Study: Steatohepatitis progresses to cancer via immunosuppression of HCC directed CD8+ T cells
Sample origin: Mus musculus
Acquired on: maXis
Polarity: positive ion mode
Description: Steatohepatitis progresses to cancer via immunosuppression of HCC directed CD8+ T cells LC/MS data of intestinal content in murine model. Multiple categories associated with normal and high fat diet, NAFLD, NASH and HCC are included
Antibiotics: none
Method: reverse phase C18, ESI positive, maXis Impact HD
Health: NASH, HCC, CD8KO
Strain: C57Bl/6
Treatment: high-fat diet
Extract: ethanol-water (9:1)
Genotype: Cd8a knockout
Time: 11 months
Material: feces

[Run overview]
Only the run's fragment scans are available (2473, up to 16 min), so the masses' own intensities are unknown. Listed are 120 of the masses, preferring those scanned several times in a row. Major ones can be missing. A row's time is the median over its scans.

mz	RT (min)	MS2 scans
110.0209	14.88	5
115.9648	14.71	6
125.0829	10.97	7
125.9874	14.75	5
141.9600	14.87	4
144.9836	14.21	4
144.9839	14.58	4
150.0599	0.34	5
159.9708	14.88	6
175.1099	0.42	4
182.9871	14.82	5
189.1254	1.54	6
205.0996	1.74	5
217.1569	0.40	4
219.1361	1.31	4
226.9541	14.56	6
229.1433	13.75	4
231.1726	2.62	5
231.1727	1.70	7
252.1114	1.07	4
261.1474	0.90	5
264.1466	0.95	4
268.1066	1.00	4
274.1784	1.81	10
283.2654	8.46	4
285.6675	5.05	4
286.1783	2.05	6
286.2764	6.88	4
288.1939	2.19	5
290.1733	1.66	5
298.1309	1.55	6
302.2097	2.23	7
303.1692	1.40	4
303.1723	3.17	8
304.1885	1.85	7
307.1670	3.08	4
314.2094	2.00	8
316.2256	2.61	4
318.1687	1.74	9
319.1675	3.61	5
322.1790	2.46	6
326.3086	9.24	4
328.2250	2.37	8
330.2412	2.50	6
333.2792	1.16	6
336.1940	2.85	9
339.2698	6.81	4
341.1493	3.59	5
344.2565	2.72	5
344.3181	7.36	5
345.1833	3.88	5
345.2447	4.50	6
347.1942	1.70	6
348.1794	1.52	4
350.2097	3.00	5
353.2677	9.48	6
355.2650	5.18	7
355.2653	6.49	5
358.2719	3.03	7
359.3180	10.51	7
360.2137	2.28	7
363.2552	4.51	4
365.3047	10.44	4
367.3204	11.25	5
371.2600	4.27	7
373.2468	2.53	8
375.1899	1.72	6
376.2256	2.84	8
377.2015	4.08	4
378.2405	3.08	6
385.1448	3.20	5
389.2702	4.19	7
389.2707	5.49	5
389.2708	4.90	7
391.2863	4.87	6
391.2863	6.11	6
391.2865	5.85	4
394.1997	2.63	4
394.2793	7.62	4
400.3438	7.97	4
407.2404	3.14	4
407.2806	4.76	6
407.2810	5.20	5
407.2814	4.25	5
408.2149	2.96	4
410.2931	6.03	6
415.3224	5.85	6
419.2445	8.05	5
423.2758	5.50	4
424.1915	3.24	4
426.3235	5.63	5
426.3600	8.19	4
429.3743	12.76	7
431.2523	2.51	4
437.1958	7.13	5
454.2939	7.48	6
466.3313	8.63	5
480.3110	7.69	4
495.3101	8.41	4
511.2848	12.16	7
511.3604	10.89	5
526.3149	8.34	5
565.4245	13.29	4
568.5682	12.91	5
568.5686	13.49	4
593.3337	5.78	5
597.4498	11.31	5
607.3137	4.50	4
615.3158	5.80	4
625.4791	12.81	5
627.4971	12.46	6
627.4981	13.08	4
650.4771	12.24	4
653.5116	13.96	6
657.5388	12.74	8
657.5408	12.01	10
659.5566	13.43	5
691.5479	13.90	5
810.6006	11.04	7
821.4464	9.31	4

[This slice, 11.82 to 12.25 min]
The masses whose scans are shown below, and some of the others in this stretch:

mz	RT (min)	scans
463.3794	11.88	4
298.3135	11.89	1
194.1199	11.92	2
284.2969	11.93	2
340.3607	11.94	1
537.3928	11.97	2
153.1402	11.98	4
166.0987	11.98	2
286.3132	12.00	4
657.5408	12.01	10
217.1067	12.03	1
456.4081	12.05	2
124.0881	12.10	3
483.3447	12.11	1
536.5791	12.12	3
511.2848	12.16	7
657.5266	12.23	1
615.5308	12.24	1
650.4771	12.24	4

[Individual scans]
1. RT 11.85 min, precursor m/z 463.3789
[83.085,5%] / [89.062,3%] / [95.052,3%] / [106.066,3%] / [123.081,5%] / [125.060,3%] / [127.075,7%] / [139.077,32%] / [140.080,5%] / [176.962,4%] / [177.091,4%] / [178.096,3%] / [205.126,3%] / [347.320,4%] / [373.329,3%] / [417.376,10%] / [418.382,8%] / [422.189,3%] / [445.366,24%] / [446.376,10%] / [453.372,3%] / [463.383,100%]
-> Ion formula C29H51O4+; adduct and structure open. This scan alone may not settle the call. Estimated probability 0.91.
Peaks:
  83.085 C6H11+
  123.081 C8H11O+
  125.060 C7H9O2+
  127.075 C7H11O2+
  177.091 C11H13O2+
  373.329 C22H45O4+ (loss of C7H6)
  417.376 C28H49O2+ (loss of CH2O2)
  445.366 C29H49O3+ (loss of H2O)
  463.383 C29H51O4+ (precursor)

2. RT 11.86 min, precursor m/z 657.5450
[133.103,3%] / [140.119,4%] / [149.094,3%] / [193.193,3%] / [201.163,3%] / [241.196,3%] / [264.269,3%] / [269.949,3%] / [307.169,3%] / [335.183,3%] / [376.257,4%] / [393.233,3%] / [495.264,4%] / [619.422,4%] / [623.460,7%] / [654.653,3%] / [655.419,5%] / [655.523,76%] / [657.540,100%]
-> Ion formula probably C40H74NaO5+. This scan alone may not settle the call.

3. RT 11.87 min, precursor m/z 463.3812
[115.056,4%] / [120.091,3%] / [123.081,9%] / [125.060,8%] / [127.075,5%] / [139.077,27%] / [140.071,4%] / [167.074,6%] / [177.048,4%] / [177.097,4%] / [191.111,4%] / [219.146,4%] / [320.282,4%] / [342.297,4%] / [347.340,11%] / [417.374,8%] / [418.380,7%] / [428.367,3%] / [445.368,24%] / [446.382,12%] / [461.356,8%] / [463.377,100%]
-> Ion formula probably C29H51O4+. This scan alone may not settle the call. Estimated probability 0.89.
Ranked candidates for C29H50O4 [M+H]+:
  Alpha-Tocospiro A, CC(=O)C1(O)C(C)=C(C)C(=O)C12CCC(C)(CCCC(C)CCCC(C)CCCC(C)C)O2 (11%)
  none of these (89%)
Peaks:
  115.056 C9H7+
  123.081 C8H11O+
  125.060 C7H9O2+
  127.075 C7H11O2+
  139.077 C8H11O2+
  417.374 C28H49O2+ (loss of CH2O2)
  445.368 C29H49O3+ (loss of H2O)
  463.377 C29H51O4+ (precursor)

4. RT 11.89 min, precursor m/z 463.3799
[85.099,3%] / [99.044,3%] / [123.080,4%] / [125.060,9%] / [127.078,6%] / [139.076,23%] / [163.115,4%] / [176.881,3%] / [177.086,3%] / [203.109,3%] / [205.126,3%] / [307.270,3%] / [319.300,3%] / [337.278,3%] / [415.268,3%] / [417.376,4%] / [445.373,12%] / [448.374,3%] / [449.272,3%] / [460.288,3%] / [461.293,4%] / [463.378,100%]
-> Ion formula C29H51O4+; adduct and structure open. This scan alone may not settle the call.

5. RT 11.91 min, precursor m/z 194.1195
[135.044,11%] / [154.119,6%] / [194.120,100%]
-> Ion formula probably C11H16NO2+. This scan alone may not settle the call. Estimated probability 0.86.
Peaks:
  135.044 C8H7O2+ (loss of C3H9N)
  194.120 C11H16NO2+ (precursor)

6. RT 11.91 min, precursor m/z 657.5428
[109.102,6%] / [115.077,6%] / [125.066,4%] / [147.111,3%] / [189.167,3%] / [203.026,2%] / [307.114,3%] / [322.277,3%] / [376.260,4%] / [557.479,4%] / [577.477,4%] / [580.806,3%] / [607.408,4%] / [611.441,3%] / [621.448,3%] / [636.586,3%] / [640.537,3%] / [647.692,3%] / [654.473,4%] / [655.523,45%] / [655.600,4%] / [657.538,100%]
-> Ion formula probably C40H74NaO5+. This scan alone may not settle the call.

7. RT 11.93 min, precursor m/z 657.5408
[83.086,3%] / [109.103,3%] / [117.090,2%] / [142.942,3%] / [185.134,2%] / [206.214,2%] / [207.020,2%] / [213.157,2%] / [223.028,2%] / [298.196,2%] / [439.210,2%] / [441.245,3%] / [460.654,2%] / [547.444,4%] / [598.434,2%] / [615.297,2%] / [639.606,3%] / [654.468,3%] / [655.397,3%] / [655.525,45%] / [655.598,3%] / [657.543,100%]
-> Ion formula probably C40H74NaO5+. This scan alone may not settle the call.

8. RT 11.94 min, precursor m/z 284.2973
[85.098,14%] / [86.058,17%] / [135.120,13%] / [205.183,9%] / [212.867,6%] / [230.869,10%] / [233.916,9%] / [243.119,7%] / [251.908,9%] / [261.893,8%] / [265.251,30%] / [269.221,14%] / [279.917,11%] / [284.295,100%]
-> Ion formula probably C18H38NO+. This scan alone may not settle the call.

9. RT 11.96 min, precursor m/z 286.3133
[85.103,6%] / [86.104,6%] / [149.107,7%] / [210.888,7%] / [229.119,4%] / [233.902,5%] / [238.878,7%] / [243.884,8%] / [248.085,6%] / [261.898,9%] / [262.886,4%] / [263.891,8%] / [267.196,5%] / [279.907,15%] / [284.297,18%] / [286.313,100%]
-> Ion formula C18H40NO+; adduct and structure open. This scan alone may not settle the call.

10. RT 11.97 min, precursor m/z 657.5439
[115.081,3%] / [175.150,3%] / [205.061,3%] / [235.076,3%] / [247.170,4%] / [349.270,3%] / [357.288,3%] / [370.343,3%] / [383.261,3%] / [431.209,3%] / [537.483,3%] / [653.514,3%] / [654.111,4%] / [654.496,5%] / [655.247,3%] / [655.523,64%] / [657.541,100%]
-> Ion formula probably C40H74NaO5+. This scan alone may not settle the call.

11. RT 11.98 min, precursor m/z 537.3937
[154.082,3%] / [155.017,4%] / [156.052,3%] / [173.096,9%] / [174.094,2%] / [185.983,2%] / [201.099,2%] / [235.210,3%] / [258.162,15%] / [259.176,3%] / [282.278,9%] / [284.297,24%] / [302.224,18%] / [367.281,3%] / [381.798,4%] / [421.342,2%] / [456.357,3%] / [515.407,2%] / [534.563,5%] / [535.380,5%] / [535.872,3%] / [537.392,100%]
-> Ion formula probably C33H54NaO4+. Another ion of the same compound would help confirm this.

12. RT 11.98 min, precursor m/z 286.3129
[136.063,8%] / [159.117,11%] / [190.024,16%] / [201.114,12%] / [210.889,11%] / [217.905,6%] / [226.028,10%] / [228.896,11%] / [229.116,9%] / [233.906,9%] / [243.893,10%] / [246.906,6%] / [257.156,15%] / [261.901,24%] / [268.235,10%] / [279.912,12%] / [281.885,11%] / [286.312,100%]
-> Ion formula probably C18H40NO+. This scan alone may not settle the call.

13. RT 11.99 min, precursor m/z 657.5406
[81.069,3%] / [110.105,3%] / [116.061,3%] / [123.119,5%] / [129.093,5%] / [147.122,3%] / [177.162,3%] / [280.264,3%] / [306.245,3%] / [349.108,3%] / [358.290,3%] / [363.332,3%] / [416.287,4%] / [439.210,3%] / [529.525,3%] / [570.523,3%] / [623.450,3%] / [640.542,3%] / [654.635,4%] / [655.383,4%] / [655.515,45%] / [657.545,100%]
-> Ion formula probably C40H74NaO5+. This scan alone may not settle the call.

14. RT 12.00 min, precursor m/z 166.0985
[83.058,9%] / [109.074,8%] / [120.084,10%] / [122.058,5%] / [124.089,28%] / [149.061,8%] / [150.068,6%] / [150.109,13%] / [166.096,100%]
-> Ion formula C8H12N3O+; adduct and structure open. This scan alone may not settle the call.

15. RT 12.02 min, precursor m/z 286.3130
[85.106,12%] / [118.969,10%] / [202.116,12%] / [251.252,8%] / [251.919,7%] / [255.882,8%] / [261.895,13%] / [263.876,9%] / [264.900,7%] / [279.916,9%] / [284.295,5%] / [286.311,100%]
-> Ion formula probably C18H40NO+. This scan alone may not settle the call.

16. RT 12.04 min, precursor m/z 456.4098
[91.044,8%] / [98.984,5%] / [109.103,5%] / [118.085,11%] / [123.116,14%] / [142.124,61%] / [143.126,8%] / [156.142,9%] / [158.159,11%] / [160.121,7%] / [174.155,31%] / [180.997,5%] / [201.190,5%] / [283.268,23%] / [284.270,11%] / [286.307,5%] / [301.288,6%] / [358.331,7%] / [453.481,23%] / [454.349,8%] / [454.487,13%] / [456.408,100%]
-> Ion formula probably C27H54NO4+. This scan alone may not settle the call.

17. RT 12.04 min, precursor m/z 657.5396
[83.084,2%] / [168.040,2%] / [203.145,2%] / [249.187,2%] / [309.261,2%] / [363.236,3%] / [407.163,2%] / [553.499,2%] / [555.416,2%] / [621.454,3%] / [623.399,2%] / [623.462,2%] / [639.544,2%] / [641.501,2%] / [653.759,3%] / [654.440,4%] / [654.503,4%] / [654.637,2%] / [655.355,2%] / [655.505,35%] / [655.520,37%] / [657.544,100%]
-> Ion formula probably C40H74NaO5+. This scan alone may not settle the call.

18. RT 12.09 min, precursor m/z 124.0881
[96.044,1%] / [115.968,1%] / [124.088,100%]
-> Ion formula probably C6H10N3+. This scan alone may not settle the call.

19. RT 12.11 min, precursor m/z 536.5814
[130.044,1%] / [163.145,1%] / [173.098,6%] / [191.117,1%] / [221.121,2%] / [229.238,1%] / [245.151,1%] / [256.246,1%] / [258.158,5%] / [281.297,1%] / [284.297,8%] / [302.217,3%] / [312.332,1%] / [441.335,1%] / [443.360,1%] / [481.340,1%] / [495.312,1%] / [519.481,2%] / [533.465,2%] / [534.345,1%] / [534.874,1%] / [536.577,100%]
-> Ion formula probably C36H74NO+. This scan alone may not settle the call.

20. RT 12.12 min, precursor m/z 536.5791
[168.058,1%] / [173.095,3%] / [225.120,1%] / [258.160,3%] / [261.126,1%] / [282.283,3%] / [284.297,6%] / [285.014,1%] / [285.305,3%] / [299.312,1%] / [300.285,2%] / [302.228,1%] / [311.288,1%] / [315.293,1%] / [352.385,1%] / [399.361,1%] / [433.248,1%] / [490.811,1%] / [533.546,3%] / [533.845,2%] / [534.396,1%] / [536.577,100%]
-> Ion formula probably C36H74NO+. This scan alone may not settle the call.

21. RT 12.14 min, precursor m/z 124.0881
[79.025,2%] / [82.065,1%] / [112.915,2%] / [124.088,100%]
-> Ion formula probably C6H10N3+. This scan alone may not settle the call.

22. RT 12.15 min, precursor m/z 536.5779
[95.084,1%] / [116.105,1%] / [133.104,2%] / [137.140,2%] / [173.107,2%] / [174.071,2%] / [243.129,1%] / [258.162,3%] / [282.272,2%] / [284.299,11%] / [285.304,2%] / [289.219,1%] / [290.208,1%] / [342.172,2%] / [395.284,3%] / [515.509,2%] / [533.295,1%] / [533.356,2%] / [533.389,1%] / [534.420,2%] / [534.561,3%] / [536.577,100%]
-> Ion formula probably C36H74NO+. This scan alone may not settle the call.

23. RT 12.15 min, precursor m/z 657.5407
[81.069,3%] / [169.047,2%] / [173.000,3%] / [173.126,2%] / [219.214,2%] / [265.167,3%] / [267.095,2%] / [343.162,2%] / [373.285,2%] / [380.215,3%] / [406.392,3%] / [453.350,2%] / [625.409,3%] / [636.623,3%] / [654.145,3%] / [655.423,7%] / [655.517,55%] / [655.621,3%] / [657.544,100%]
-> Ion formula probably C40H74NaO5+. This scan alone may not settle the call.

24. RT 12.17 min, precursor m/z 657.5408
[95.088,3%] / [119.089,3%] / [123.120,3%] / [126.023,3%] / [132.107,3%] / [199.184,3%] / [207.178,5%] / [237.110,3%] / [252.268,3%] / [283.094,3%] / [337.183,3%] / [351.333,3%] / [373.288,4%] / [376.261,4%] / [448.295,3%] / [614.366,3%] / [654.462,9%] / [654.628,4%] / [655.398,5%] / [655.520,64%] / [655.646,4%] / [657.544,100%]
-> Ion formula probably C40H74NaO5+. This scan alone may not settle the call.

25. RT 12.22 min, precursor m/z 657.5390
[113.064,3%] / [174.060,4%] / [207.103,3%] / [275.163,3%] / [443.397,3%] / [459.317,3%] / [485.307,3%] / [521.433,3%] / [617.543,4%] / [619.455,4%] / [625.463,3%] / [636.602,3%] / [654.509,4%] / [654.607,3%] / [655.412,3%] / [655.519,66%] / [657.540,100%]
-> Ion formula probably C40H74NaO5+. This scan alone may not settle the call.

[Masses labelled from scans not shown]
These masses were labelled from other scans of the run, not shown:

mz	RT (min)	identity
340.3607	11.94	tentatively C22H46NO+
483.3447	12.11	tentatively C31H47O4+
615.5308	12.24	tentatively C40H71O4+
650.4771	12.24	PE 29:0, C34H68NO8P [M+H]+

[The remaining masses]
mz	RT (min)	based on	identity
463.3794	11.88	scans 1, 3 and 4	probably C29H51O4+
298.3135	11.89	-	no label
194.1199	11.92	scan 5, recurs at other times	tentatively C11H16NO2+ (perhaps background, or a peak's tail)
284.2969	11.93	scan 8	tentatively C18H38NO+
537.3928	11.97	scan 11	tentatively C33H54NaO4+
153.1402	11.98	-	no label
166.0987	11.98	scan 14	probably C8H12N3O+
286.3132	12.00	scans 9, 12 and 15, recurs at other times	probably C18H40NO+ (perhaps background, or a peak's tail)
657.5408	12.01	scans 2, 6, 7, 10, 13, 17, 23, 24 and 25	tentatively C40H74NaO5+
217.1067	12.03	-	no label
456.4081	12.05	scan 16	tentatively C27H54NO4+
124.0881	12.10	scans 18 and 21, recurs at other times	tentatively C6H10N3+ (perhaps background, or a peak's tail)
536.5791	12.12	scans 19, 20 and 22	tentatively C36H74NO+
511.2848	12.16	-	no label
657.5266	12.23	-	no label